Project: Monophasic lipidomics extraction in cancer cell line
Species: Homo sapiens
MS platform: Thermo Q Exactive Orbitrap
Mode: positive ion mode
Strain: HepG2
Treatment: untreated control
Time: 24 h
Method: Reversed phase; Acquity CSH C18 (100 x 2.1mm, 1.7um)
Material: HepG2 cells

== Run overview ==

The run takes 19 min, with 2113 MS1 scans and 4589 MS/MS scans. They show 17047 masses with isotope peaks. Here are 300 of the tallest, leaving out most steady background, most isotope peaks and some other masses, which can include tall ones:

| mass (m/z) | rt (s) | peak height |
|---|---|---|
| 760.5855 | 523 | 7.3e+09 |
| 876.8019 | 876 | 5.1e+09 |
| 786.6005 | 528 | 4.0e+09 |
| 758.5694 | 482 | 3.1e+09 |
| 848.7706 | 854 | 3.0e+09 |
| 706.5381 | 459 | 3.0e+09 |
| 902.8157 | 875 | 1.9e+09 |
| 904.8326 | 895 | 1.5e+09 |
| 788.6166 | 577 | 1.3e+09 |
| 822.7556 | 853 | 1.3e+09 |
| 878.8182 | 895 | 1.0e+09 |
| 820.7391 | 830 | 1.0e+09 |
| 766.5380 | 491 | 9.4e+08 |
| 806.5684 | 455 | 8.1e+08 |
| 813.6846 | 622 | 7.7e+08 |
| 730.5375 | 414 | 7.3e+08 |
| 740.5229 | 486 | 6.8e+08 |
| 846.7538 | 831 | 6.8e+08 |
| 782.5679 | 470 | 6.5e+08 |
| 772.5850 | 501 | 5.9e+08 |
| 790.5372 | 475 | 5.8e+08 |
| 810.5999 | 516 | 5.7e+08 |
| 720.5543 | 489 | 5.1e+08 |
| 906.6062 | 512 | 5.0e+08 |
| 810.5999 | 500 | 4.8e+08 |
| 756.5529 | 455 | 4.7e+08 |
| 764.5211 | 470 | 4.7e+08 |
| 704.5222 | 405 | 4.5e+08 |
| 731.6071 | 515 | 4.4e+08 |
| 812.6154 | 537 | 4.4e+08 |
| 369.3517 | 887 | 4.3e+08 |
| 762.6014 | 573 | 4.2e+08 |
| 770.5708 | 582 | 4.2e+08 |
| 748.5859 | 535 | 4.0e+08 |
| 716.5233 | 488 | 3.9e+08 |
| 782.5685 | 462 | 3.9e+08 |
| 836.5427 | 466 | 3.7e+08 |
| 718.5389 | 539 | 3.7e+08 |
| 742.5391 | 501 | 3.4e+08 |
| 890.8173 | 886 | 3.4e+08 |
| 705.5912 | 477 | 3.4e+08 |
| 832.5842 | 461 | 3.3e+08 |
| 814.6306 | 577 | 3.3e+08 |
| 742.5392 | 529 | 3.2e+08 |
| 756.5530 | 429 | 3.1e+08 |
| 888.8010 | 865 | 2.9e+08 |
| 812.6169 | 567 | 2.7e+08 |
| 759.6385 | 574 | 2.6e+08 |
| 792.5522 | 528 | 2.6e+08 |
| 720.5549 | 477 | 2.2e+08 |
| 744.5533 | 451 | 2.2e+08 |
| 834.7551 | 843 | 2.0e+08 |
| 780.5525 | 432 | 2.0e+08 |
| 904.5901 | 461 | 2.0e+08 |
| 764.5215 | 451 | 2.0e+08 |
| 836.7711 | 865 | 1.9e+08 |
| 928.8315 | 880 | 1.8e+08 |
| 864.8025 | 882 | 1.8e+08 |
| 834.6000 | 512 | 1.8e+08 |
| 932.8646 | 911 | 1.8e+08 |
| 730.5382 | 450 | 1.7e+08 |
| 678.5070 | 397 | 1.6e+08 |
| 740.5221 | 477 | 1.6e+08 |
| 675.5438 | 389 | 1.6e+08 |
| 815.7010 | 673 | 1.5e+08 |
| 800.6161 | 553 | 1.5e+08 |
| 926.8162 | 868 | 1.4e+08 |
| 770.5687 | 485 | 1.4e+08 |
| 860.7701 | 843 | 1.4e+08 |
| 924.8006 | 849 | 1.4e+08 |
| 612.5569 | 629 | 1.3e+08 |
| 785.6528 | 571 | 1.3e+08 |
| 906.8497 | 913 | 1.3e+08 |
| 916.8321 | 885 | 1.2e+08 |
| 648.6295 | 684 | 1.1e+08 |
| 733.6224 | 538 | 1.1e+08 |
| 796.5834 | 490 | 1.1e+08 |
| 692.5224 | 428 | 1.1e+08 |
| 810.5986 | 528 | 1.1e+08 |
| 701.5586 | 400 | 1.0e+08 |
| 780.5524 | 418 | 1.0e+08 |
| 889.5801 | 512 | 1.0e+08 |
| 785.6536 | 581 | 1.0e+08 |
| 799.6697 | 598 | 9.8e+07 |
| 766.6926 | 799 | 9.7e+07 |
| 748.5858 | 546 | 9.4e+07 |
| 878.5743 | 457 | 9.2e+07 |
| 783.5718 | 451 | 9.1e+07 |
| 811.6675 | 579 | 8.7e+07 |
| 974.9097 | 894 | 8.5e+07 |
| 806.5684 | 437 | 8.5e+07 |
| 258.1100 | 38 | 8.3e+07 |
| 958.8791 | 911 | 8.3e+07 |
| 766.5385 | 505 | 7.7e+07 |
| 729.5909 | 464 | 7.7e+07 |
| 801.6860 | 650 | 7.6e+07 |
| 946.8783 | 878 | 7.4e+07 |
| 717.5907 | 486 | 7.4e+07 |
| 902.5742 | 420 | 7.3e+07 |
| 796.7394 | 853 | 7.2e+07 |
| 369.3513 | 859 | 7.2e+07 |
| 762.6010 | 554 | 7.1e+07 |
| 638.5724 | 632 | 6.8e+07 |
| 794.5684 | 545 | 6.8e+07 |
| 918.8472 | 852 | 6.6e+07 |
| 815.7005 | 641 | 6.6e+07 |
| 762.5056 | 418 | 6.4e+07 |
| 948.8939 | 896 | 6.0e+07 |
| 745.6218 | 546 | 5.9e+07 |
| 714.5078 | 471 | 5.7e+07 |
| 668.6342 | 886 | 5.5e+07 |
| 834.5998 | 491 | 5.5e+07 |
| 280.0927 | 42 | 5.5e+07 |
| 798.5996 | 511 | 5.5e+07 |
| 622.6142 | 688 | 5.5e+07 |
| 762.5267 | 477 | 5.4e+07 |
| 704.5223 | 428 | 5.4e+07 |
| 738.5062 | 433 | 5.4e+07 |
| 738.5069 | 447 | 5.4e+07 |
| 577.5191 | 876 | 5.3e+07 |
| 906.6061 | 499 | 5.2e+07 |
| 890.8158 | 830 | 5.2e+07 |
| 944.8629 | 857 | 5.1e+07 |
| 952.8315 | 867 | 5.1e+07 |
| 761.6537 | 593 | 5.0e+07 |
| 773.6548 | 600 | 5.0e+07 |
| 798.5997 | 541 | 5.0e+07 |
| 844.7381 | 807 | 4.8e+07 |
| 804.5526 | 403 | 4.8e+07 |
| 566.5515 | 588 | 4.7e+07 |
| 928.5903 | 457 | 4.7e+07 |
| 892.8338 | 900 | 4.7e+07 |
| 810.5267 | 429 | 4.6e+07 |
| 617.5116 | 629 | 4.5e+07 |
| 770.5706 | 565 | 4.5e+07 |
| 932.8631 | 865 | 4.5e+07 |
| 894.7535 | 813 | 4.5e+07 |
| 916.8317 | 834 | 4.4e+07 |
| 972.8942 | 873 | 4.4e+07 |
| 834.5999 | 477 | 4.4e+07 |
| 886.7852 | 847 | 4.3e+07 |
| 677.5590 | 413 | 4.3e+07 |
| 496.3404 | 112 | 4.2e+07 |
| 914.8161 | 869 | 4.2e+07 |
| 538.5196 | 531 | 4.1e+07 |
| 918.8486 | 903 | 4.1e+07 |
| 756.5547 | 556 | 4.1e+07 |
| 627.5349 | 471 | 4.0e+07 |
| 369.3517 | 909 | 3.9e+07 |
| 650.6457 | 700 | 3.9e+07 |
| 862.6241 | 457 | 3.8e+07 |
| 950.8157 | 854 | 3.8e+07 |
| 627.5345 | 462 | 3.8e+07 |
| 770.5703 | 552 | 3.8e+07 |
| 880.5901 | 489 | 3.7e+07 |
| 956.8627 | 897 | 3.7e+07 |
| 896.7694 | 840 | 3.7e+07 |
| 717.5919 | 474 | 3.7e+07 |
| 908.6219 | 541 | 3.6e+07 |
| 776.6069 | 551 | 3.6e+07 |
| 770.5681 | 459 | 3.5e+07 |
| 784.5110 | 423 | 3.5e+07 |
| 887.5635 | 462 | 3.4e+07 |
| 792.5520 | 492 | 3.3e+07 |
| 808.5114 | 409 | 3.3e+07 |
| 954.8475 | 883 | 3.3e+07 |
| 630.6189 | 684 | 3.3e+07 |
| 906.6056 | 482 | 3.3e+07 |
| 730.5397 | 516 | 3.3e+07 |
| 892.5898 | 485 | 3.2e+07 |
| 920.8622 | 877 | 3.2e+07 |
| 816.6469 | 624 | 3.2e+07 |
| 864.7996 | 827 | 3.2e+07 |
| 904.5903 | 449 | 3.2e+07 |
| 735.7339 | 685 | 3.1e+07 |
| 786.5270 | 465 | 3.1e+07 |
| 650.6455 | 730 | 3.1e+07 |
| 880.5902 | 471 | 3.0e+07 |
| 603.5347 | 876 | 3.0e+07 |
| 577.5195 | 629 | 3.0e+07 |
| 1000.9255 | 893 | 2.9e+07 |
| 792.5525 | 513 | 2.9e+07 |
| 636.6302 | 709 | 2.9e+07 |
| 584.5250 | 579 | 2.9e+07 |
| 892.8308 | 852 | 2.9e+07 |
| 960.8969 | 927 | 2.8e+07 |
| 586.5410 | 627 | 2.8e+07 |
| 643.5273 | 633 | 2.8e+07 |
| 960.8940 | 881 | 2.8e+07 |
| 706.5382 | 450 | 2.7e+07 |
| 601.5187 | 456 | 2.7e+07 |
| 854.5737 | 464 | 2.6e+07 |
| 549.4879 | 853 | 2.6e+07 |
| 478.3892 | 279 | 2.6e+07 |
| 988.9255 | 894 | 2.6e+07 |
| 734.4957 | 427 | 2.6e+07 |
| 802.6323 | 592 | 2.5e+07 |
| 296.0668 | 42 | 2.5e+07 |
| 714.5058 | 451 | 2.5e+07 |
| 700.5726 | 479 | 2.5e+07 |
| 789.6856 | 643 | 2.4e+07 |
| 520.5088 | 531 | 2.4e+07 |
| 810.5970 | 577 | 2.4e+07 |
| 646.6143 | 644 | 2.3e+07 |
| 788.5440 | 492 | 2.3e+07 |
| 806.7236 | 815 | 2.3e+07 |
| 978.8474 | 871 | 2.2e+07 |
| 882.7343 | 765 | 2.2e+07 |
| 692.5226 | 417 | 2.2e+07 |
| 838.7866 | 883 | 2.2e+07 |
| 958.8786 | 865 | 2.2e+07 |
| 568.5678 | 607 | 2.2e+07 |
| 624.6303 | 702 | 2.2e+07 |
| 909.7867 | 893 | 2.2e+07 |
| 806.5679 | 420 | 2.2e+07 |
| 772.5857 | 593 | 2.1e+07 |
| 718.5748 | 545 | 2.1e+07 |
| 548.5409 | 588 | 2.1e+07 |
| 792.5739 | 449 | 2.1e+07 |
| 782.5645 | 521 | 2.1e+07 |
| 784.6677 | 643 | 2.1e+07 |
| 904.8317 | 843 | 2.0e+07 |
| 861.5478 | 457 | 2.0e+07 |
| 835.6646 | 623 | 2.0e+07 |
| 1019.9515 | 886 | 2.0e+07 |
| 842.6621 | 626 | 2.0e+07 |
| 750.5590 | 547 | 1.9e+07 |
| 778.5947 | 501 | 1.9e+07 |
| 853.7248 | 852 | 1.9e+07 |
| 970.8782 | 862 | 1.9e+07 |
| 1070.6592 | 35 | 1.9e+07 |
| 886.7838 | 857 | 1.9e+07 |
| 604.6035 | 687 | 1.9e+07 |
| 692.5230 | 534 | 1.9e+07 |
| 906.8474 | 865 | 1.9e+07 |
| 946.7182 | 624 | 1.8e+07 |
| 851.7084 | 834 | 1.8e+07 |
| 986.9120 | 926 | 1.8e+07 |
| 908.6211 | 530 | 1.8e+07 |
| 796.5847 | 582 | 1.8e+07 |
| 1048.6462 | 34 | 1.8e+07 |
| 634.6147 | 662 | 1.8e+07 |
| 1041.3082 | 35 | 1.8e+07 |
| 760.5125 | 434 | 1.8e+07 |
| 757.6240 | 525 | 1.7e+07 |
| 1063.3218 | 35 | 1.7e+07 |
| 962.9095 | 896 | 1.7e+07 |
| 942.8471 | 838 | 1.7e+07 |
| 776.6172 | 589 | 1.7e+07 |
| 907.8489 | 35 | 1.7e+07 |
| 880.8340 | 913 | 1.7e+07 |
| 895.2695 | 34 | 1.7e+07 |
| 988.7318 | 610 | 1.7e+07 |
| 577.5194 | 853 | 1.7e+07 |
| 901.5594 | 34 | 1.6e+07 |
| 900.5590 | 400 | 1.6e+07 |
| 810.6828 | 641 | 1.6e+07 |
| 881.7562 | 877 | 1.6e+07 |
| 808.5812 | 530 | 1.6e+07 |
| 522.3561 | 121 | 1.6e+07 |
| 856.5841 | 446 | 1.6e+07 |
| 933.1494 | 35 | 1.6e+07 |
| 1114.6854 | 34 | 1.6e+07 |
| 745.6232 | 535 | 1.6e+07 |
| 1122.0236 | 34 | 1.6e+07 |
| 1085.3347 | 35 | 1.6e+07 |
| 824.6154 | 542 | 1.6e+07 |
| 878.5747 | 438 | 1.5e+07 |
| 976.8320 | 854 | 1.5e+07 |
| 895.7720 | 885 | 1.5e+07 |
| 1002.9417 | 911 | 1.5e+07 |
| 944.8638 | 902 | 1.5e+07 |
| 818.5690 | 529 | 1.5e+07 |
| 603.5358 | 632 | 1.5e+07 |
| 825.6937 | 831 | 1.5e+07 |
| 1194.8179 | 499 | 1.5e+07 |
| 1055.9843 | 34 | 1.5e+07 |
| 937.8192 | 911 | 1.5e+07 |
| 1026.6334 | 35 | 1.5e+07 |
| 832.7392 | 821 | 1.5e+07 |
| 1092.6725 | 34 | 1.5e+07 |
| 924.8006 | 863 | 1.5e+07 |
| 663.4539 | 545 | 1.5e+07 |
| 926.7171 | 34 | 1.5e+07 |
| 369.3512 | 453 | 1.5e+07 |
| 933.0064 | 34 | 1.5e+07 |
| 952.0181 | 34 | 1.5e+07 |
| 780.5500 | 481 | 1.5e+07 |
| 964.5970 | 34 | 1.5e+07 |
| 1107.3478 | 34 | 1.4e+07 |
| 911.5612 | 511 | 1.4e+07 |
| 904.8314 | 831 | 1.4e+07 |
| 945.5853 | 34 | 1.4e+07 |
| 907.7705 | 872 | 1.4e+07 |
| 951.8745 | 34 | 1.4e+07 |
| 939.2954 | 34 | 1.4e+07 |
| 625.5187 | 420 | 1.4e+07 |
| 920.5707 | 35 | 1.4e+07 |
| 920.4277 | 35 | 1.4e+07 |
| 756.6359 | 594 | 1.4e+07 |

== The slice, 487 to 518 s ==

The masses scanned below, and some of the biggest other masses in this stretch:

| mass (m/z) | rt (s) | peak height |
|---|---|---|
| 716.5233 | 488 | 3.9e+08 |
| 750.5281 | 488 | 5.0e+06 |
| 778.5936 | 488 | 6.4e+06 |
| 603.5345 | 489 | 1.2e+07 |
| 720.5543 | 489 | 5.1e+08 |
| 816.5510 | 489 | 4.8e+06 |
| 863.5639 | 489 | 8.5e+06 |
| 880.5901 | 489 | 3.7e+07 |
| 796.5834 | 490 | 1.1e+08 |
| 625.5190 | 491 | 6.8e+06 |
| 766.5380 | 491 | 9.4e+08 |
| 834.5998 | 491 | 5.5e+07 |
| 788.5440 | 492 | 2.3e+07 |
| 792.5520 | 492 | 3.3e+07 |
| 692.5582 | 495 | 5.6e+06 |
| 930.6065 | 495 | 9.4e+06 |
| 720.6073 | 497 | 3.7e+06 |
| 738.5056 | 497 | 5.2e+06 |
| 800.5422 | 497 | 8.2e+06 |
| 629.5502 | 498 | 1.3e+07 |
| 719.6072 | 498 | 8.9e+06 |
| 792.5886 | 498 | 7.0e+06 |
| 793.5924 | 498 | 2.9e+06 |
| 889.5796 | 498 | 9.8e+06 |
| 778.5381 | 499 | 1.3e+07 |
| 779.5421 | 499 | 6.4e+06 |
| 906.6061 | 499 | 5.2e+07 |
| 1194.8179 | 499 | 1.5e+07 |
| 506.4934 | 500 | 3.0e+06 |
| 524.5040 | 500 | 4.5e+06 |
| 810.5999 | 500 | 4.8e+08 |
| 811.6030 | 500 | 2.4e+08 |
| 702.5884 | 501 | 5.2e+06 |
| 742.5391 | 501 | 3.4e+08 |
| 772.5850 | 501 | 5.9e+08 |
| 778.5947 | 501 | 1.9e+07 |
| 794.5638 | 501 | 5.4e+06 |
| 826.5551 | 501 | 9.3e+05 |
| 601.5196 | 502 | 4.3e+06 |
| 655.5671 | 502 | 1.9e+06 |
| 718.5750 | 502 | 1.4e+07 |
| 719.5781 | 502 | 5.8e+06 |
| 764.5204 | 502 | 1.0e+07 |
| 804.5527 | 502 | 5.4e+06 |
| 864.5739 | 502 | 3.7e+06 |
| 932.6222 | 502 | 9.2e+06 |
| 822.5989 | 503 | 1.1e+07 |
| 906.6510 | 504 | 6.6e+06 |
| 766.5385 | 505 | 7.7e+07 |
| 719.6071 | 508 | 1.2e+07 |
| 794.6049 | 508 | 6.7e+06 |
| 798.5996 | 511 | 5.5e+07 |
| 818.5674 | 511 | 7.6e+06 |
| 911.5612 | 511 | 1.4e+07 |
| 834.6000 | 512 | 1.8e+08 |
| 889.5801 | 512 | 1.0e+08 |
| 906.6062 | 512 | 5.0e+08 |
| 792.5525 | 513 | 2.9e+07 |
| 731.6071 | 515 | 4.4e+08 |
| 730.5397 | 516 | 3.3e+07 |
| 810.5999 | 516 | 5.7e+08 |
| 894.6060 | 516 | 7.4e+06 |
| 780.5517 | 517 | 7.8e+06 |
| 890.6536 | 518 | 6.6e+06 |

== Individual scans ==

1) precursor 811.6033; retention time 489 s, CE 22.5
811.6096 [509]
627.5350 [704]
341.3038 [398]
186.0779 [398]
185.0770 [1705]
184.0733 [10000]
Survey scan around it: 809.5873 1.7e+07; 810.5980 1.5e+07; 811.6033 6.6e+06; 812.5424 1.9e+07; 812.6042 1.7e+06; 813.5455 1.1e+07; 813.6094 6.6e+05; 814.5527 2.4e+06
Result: Lipid PC 38:4 (C46H84NO8P, [M+H]+); chains and positions are not fixed. The selected precursor is its M+1 isotope peak.

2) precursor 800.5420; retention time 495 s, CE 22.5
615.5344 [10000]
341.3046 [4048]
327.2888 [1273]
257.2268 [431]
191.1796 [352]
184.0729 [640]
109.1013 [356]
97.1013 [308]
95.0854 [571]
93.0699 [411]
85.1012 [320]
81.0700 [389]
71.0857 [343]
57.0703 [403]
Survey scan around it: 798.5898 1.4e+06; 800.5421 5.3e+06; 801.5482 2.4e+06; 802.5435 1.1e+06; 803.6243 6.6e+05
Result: Lipid: PS 37:3 (C43H78NO10P, [M+H]+).
Peak assignments: 57.0703 C4H9+ | 93.0699 C7H9+ | 95.0854 C7H11+ | 257.2268 C19H29+ | 327.2888 C20H39O3+ | 341.3046 C21H41O3+ | 615.5344 C40H71O4+ (C3H8NO6P lost)

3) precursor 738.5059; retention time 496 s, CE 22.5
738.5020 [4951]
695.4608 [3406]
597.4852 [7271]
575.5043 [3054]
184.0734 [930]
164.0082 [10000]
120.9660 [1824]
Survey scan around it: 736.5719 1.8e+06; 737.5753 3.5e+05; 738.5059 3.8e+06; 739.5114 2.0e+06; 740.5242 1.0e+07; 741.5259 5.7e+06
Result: Composition C39H74NNaO8P+; not identified further. Likely class: Glycerophospholipids.
Peak assignments: 164.0082 C2H8NNaO4P+ | 597.4852 C37H66NaO4+ (C2H8NO4P lost) | 695.4608 C37H69NaO8P+ (C2H5N lost) | 738.5020 C39H74NNaO8P+ precursor

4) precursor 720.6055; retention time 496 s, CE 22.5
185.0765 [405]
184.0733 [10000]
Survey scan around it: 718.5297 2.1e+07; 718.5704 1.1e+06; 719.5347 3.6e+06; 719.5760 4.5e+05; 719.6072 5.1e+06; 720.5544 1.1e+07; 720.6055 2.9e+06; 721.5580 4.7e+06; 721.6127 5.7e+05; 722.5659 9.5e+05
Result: Probably SM 35:0;O2, C40H83N2O6P, as [M+H]+. The selected precursor is its M+1 isotope peak. The spectrum may be mixed.

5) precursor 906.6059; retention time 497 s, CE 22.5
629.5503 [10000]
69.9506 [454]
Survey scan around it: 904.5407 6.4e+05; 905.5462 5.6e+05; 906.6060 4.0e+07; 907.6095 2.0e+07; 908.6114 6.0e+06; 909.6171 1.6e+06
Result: [M+NH4]+ of PI 38:3, C47H85O13P (rule-based lipid annotation).
Peak assignments: 629.5503 C41H73O4+

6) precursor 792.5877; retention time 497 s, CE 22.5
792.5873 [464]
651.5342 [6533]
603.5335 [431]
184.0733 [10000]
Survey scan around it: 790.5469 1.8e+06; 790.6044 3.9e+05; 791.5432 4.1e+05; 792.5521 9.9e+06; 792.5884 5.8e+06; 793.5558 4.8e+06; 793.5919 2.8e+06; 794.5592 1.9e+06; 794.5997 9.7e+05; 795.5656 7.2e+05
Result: C46H83NO7P+; most likely C46H82NO7P as [M+H]+. No structure assigned. Likely class: Glycerophospholipids. The spectrum may be mixed.
Peak assignments: 184.0733 C5H15NO4P+ | 603.5335 C39H71O4+ (C7H12NO3P lost) | 792.5873 C46H83NO7P+ precursor

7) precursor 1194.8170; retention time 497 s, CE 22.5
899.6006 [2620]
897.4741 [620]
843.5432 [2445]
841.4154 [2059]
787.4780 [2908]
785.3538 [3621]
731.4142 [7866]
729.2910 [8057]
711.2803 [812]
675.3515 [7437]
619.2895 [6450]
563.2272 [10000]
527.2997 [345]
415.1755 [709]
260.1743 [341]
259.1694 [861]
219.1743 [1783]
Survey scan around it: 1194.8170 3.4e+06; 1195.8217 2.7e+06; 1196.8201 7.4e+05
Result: Best ion formula, uncertain: C73H112NO12+.
Peak assignments: 219.1743 C15H23O+ | 259.1694 C17H23O2+ | 415.1755 C23H27O7+ | 675.3515 C40H51O9+ | 729.2910 C41H45O12+ | 731.4142 C44H59O9+ | 785.3538 C45H53O12+ | 787.4780 C48H67O9+ | 841.4154 C49H61O12+ | 897.4741 C53H69O12+ | 899.6006 C56H83O9+

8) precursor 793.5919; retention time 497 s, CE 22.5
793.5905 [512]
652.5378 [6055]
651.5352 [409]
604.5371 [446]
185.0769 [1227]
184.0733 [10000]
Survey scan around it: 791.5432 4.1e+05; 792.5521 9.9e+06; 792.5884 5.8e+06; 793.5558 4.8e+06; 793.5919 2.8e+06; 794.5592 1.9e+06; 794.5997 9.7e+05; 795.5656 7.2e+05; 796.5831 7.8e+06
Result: Probably PC O-38:6, C46H82NO7P, as [M+H]+. The selected precursor is its M+1 isotope peak. The spectrum may be mixed.

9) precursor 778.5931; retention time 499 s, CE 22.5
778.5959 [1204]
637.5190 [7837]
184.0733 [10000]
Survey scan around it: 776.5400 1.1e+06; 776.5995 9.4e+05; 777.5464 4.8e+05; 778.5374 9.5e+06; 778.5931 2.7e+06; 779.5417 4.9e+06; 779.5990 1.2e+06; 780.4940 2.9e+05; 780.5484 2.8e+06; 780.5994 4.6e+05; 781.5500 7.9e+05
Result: A weak lead: PS O-36:0, C42H84NO9P, [M+H]+. The spectrum may be mixed.
Peak assignments: 184.0733 C5H15NO4P+ | 637.5190 C35H74O7P+ (C7H11NO2 lost) | 778.5959 C42H85NO9P+ precursor

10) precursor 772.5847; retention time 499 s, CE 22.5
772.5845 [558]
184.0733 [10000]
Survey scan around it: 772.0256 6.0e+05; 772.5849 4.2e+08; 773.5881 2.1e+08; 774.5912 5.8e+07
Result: C43H83NO8P+; most likely C43H82NO8P as [M+H]+. No structure assigned. Likely class: Glycerophospholipids.
Peak assignments: 184.0733 C5H15NO4P+ | 772.5845 C43H83NO8P+ precursor

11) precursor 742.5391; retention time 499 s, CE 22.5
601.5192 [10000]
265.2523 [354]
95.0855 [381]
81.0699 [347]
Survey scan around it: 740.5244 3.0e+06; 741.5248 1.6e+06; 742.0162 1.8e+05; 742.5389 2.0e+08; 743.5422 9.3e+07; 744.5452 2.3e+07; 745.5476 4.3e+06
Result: Level 3: PE 36:3 | C41H76NO8P | [M+H]+.
Peak assignments: 601.5192 C39H69O4+ (C2H8NO4P lost)

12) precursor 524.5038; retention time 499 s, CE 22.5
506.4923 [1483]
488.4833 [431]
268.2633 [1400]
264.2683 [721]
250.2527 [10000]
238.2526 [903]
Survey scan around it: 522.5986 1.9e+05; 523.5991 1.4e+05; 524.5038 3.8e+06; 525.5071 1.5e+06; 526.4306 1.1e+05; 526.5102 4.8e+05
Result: C33H66NO3+; most likely C33H65NO3 as [M+H]+. No structure assigned. Likely class: Sphingolipids.
Peak assignments: 238.2526 C16H32N+ | 250.2527 C17H32N+ | 264.2683 C18H34N+ | 268.2633 C17H34NO+ | 488.4833 C33H62NO+ (2 H2O lost) | 506.4923 C33H64NO2+ (H2O lost)

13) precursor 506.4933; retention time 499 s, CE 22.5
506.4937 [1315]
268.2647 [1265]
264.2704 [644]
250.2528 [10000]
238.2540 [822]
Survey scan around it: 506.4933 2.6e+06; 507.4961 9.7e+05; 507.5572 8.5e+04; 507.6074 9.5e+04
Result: Comes out with scan 12, and together they fit one molecule, C33H65NO3, as [M+H]+ there and [M+H-H2O]+ here. So this ion is probably C33H64NO2+.
Peak assignments: 238.2540 C16H32N+ | 250.2528 C17H32N+ | 268.2647 C17H34NO+ | 506.4937 C33H64NO2+ precursor

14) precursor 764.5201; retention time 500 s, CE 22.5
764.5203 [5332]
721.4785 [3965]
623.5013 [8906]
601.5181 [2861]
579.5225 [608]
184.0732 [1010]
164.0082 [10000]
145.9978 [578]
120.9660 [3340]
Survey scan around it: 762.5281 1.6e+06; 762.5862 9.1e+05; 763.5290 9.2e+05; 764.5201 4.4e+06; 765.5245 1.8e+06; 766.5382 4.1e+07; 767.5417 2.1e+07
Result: Appears at about the same time as scan 11, and together they fit one molecule, C41H76NO8P, as [M+H]+ there and [M+Na]+ here. That would make the ion C41H76NNaO8P+.
Peak assignments: 145.9978 C2H6NNaO3P+ | 164.0082 C2H8NNaO4P+ | 721.4785 C39H71NaO8P+ (C2H5N lost) | 764.5203 C41H76NNaO8P+ precursor

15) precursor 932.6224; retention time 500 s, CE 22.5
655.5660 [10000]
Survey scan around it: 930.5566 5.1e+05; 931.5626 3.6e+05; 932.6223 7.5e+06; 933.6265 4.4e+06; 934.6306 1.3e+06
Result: [M+NH4]+ of PI 40:4, C49H87O13P (rule-based lipid annotation).
Peak assignments: 655.5660 C43H75O4+

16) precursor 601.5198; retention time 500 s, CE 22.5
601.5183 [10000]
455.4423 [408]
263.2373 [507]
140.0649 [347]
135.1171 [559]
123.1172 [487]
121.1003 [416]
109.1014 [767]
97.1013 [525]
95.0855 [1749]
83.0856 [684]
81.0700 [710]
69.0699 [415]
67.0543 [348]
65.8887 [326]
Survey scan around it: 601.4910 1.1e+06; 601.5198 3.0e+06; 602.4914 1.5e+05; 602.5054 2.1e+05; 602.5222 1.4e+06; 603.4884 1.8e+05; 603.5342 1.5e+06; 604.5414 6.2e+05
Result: Composition C39H69O4+; not identified further. Likely class: Glycerolipids.
Peak assignments: 67.0543 C5H7+ | 69.0699 C5H9+ | 81.0700 C6H9+ | 83.0856 C6H11+ | 95.0855 C7H11+ | 97.1013 C7H13+ | 109.1014 C8H13+ | 121.1003 C9H13+ | 123.1172 C9H15+ | 135.1171 C10H15+ | 263.2373 C18H31O+ | 601.5183 C39H69O4+ precursor

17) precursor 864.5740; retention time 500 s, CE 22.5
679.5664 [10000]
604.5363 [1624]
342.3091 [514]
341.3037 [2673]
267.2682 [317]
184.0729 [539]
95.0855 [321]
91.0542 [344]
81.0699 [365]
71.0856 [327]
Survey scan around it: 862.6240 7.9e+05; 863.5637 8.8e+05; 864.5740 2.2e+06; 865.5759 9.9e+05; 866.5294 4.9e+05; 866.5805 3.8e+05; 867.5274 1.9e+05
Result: phosphatidylserine; PS 42:6; C48H82NO10P; [M+H]+. Sum composition; the individual chains are not resolved.
Peak assignments: 341.3037 C21H41O3+

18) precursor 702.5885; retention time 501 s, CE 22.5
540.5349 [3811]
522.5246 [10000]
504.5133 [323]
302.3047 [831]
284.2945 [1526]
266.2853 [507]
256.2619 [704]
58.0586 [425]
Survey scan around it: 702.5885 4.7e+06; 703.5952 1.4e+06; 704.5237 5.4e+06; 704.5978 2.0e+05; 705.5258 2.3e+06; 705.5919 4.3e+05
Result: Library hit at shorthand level: HexCer 34:0;O2 | C40H79NO8 | [M+H]+. Belongs to hexosylceramide.
Peak assignments: 266.2853 C18H36N+ | 284.2945 C18H38NO+ | 504.5133 C34H66NO+ (C6H14O7 lost) | 522.5246 C34H68NO2+ (C6H12O6 lost) | 540.5349 C34H70NO3+ (C6H10O5 lost)

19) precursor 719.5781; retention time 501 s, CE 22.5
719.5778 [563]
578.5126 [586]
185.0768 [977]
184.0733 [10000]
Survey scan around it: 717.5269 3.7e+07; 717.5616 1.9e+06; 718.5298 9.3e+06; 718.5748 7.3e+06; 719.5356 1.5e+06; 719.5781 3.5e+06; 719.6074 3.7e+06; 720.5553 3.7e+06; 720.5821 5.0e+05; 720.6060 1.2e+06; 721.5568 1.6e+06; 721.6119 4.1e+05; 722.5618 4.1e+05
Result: Probably PC O-32:1, C40H80NO7P, as [M+H]+. The selected precursor is its M+1 isotope peak. The spectrum may be mixed.

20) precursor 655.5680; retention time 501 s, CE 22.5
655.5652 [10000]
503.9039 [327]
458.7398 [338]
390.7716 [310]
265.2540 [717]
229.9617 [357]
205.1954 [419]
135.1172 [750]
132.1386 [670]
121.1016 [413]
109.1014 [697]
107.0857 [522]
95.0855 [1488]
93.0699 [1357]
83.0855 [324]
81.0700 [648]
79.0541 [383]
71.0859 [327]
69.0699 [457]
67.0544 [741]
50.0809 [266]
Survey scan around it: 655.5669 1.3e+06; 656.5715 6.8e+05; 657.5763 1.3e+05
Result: Appears at about the same time as scan 15, whose fragments include this mass, so it may be a piece formed before the scan. From this scan alone: Best ion formula, uncertain: C43H75O4+.
Peak assignments: 67.0544 C5H7+ | 69.0699 C5H9+ | 71.0859 C5H11+ | 79.0541 C6H7+ | 81.0700 C6H9+ | 83.0855 C6H11+ | 93.0699 C7H9+ | 95.0855 C7H11+ | 107.0857 C8H11+ | 109.1014 C8H13+ | 121.1016 C9H13+ | 135.1172 C10H15+ | 205.1954 C15H25+ | 265.2540 C18H33O+ | 655.5652 C43H75O4+ precursor

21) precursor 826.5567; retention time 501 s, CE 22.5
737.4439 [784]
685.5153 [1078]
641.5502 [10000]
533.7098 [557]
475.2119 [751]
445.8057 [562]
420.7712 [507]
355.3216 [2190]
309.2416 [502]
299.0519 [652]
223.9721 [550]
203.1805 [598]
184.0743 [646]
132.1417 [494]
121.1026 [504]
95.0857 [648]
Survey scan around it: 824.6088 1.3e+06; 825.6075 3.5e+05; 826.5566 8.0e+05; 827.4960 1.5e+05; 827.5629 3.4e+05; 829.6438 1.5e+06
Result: Level 3: PS 39:4 | C45H80NO10P | [M+H]+. Sum composition; the individual chains are not resolved.
Peak assignments: 95.0857 C7H11+ | 203.1805 C15H23+ | 299.0519 C9H16O9P+ | 309.2416 C19H33O3+ | 355.3216 C22H43O3+ | 475.2119 C22H36O9P+ | 641.5502 C42H73O4+ (C3H8NO6P lost) | 685.5153 C39H74O7P+ (C6H7NO3 lost)

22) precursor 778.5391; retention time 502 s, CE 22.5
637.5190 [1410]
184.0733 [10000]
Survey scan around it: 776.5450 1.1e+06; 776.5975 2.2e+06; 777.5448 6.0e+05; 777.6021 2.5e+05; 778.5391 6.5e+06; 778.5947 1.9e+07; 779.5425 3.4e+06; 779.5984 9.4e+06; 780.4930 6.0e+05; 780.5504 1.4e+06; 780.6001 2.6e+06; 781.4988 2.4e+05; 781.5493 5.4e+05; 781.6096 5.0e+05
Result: Composition C44H77NO8P+; not identified further. Likely class: Glycerophospholipids.
Peak assignments: 184.0733 C5H15NO4P+ | 637.5190 C42H69O4+ (C2H8NO4P lost)

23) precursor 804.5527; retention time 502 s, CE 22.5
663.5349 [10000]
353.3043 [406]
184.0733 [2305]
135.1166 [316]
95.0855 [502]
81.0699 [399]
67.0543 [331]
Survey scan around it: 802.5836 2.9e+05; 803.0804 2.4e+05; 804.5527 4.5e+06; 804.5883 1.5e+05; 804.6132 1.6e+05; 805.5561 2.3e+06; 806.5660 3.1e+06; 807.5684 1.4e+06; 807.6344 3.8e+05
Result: Composition C46H79NO8P+; not identified further. Likely class: Glycerophospholipids.
Peak assignments: 95.0855 C7H11+ | 184.0733 C5H15NO4P+ | 353.3043 C22H41O3+ | 663.5349 C44H71O4+ (C2H8NO4P lost)

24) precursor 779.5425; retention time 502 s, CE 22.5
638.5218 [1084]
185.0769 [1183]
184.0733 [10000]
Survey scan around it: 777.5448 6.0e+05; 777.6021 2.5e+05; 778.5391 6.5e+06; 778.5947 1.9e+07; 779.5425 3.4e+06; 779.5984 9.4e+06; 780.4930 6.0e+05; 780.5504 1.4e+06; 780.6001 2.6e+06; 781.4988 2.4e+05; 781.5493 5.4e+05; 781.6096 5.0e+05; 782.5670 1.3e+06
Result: Composition C44H77NO8P+; not identified further. Likely class: Glycerophospholipids. The selected precursor is its M+1 isotope peak. The spectrum may be mixed.

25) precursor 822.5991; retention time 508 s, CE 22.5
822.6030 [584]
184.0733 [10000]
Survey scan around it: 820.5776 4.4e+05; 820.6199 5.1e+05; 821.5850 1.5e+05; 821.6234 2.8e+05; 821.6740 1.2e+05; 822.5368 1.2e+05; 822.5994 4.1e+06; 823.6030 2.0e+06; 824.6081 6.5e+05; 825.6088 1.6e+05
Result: Best ion formula, uncertain: C47H85NO8P+.
Peak assignments: 184.0733 C5H15NO4P+ | 822.6030 C47H85NO8P+ precursor

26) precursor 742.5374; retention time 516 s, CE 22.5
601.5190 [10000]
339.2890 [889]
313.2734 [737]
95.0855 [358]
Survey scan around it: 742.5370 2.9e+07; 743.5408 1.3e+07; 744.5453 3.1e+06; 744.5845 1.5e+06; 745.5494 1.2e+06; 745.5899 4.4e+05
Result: Level 3: PE 36:3 | C41H76NO8P | [M+H]+.
Peak assignments: 313.2734 C19H37O3+ | 339.2890 C21H39O3+ | 601.5190 C39H69O4+ (C2H8NO4P lost)

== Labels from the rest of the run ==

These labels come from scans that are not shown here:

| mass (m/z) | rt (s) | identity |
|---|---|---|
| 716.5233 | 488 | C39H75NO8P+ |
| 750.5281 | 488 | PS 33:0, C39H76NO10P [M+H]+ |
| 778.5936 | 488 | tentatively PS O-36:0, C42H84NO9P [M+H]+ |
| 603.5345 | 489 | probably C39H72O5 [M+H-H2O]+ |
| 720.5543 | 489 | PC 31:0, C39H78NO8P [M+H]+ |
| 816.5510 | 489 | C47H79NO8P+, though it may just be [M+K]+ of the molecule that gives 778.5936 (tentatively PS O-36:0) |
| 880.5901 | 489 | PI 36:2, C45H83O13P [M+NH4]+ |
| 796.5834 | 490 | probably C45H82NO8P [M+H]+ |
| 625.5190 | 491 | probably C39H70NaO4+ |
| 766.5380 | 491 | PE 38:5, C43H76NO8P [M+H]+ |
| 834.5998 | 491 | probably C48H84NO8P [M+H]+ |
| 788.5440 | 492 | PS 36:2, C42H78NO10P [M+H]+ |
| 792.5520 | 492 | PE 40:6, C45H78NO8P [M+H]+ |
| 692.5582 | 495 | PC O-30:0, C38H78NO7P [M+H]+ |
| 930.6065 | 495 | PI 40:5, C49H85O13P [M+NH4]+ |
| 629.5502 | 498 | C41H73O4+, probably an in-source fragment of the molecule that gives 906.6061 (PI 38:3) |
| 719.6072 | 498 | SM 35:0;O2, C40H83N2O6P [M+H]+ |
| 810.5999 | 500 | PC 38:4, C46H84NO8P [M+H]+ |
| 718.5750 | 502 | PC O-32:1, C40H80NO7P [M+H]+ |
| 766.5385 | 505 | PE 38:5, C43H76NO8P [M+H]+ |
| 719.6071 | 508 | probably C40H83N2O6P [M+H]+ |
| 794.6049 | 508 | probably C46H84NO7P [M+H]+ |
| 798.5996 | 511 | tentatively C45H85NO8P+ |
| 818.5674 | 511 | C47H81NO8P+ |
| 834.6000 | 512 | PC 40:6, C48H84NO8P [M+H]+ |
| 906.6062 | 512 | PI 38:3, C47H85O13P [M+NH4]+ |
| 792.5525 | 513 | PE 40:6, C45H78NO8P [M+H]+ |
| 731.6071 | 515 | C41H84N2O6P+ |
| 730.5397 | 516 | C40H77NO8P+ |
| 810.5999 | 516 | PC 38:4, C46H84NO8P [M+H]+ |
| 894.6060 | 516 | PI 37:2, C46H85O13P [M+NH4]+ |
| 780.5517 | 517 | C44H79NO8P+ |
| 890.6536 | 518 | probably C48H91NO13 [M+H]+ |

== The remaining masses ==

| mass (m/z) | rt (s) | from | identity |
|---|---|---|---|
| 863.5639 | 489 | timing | probably [M+H]+ of the molecule that gives 880.5901 (PI 36:2) |
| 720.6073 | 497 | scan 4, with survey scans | probably an isotope peak of 719.6072 |
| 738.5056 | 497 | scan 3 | C39H74NNaO8P+ |
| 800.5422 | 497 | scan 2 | PS 37:3, C43H78NO10P [M+H]+ |
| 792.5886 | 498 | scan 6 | probably C46H82NO7P [M+H]+ (the spectrum may be mixed) |
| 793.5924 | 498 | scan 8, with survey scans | probably an isotope peak of 792.5886 |
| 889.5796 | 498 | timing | probably [M+H]+ of the molecule that gives 906.6061 (PI 38:3) |
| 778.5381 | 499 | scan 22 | C44H77NO8P+ |
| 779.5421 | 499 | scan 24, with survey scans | probably an isotope peak of 778.5381 |
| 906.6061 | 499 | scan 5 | PI 38:3, C47H85O13P [M+NH4]+ |
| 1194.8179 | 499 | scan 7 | tentatively C73H112NO12+ |
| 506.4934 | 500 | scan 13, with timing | probably [M+H-H2O]+ of the molecule that gives 524.5040 (C33H65NO3) |
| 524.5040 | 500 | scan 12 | probably C33H65NO3 [M+H]+ |
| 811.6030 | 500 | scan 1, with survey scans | probably an isotope peak of 810.5999 |
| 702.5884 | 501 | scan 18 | putatively HexCer 34:0;O2, C40H79NO8 [M+H]+ |
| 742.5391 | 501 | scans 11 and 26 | PE 36:3, C41H76NO8P [M+H]+ |
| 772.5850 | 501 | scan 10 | probably C43H82NO8P [M+H]+ |
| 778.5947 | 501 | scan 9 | tentatively PS O-36:0, C42H84NO9P [M+H]+ (the spectrum may be mixed) |
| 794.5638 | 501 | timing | probably [M+Na]+ of the molecule that gives 772.5850 (C43H82NO8P) |
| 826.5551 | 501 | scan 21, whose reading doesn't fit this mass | no label |
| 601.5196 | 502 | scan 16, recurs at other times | C39H69O4+ (perhaps background, or a peak's tail) |
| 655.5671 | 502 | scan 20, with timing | C43H75O4+, probably an in-source fragment of the molecule that gives 932.6222 (PI 40:4) |
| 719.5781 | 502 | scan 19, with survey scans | probably an isotope peak of 718.5750 |
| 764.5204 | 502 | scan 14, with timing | probably [M+Na]+ of the molecule that gives 742.5391 (PE 36:3) |
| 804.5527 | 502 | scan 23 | C46H79NO8P+ |
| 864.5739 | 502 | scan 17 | PS 42:6, C48H82NO10P [M+H]+ |
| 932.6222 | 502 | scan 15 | PI 40:4, C49H87O13P [M+NH4]+ |
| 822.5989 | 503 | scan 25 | tentatively C47H85NO8P+ |
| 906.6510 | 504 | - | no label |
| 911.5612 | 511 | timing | probably [M+Na]+ of the molecule that gives 906.6062 (PI 38:3) |
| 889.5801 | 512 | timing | probably [M+H]+ of the molecule that gives 906.6062 (PI 38:3) |

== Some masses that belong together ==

- At 489 s, 2 masses probably come from one molecule, PI 36:2 (C45H83O13P): 880.5901 [M+NH4]+ and 863.5639 [M+H]+.
- At 499 s, 3 masses probably come from one molecule, PI 38:3 (C47H85O13P): 906.6061 [M+NH4]+, 889.5796 [M+H]+ and 629.5502 fragment.
- At 500 s, 2 masses probably come from one molecule, C33H65NO3: 524.5040 [M+H]+ and 506.4934 [M+H-H2O]+.
- At 501 s, 2 masses probably come from one molecule, PE 36:3 (C41H76NO8P): 742.5391 [M+H]+ and 764.5204 [M+Na]+.
- At 501 s, 2 masses probably come from one molecule, C43H82NO8P: 772.5850 [M+H]+ and 794.5638 [M+Na]+.
- At 502 s, 2 masses probably come from one molecule, PI 40:4 (C49H87O13P): 932.6222 [M+NH4]+ and 655.5671 fragment.
- At 512 s, 3 masses probably come from one molecule, PI 38:3 (C47H85O13P): 906.6062 [M+NH4]+, 889.5801 [M+H]+ and 911.5612 [M+Na]+.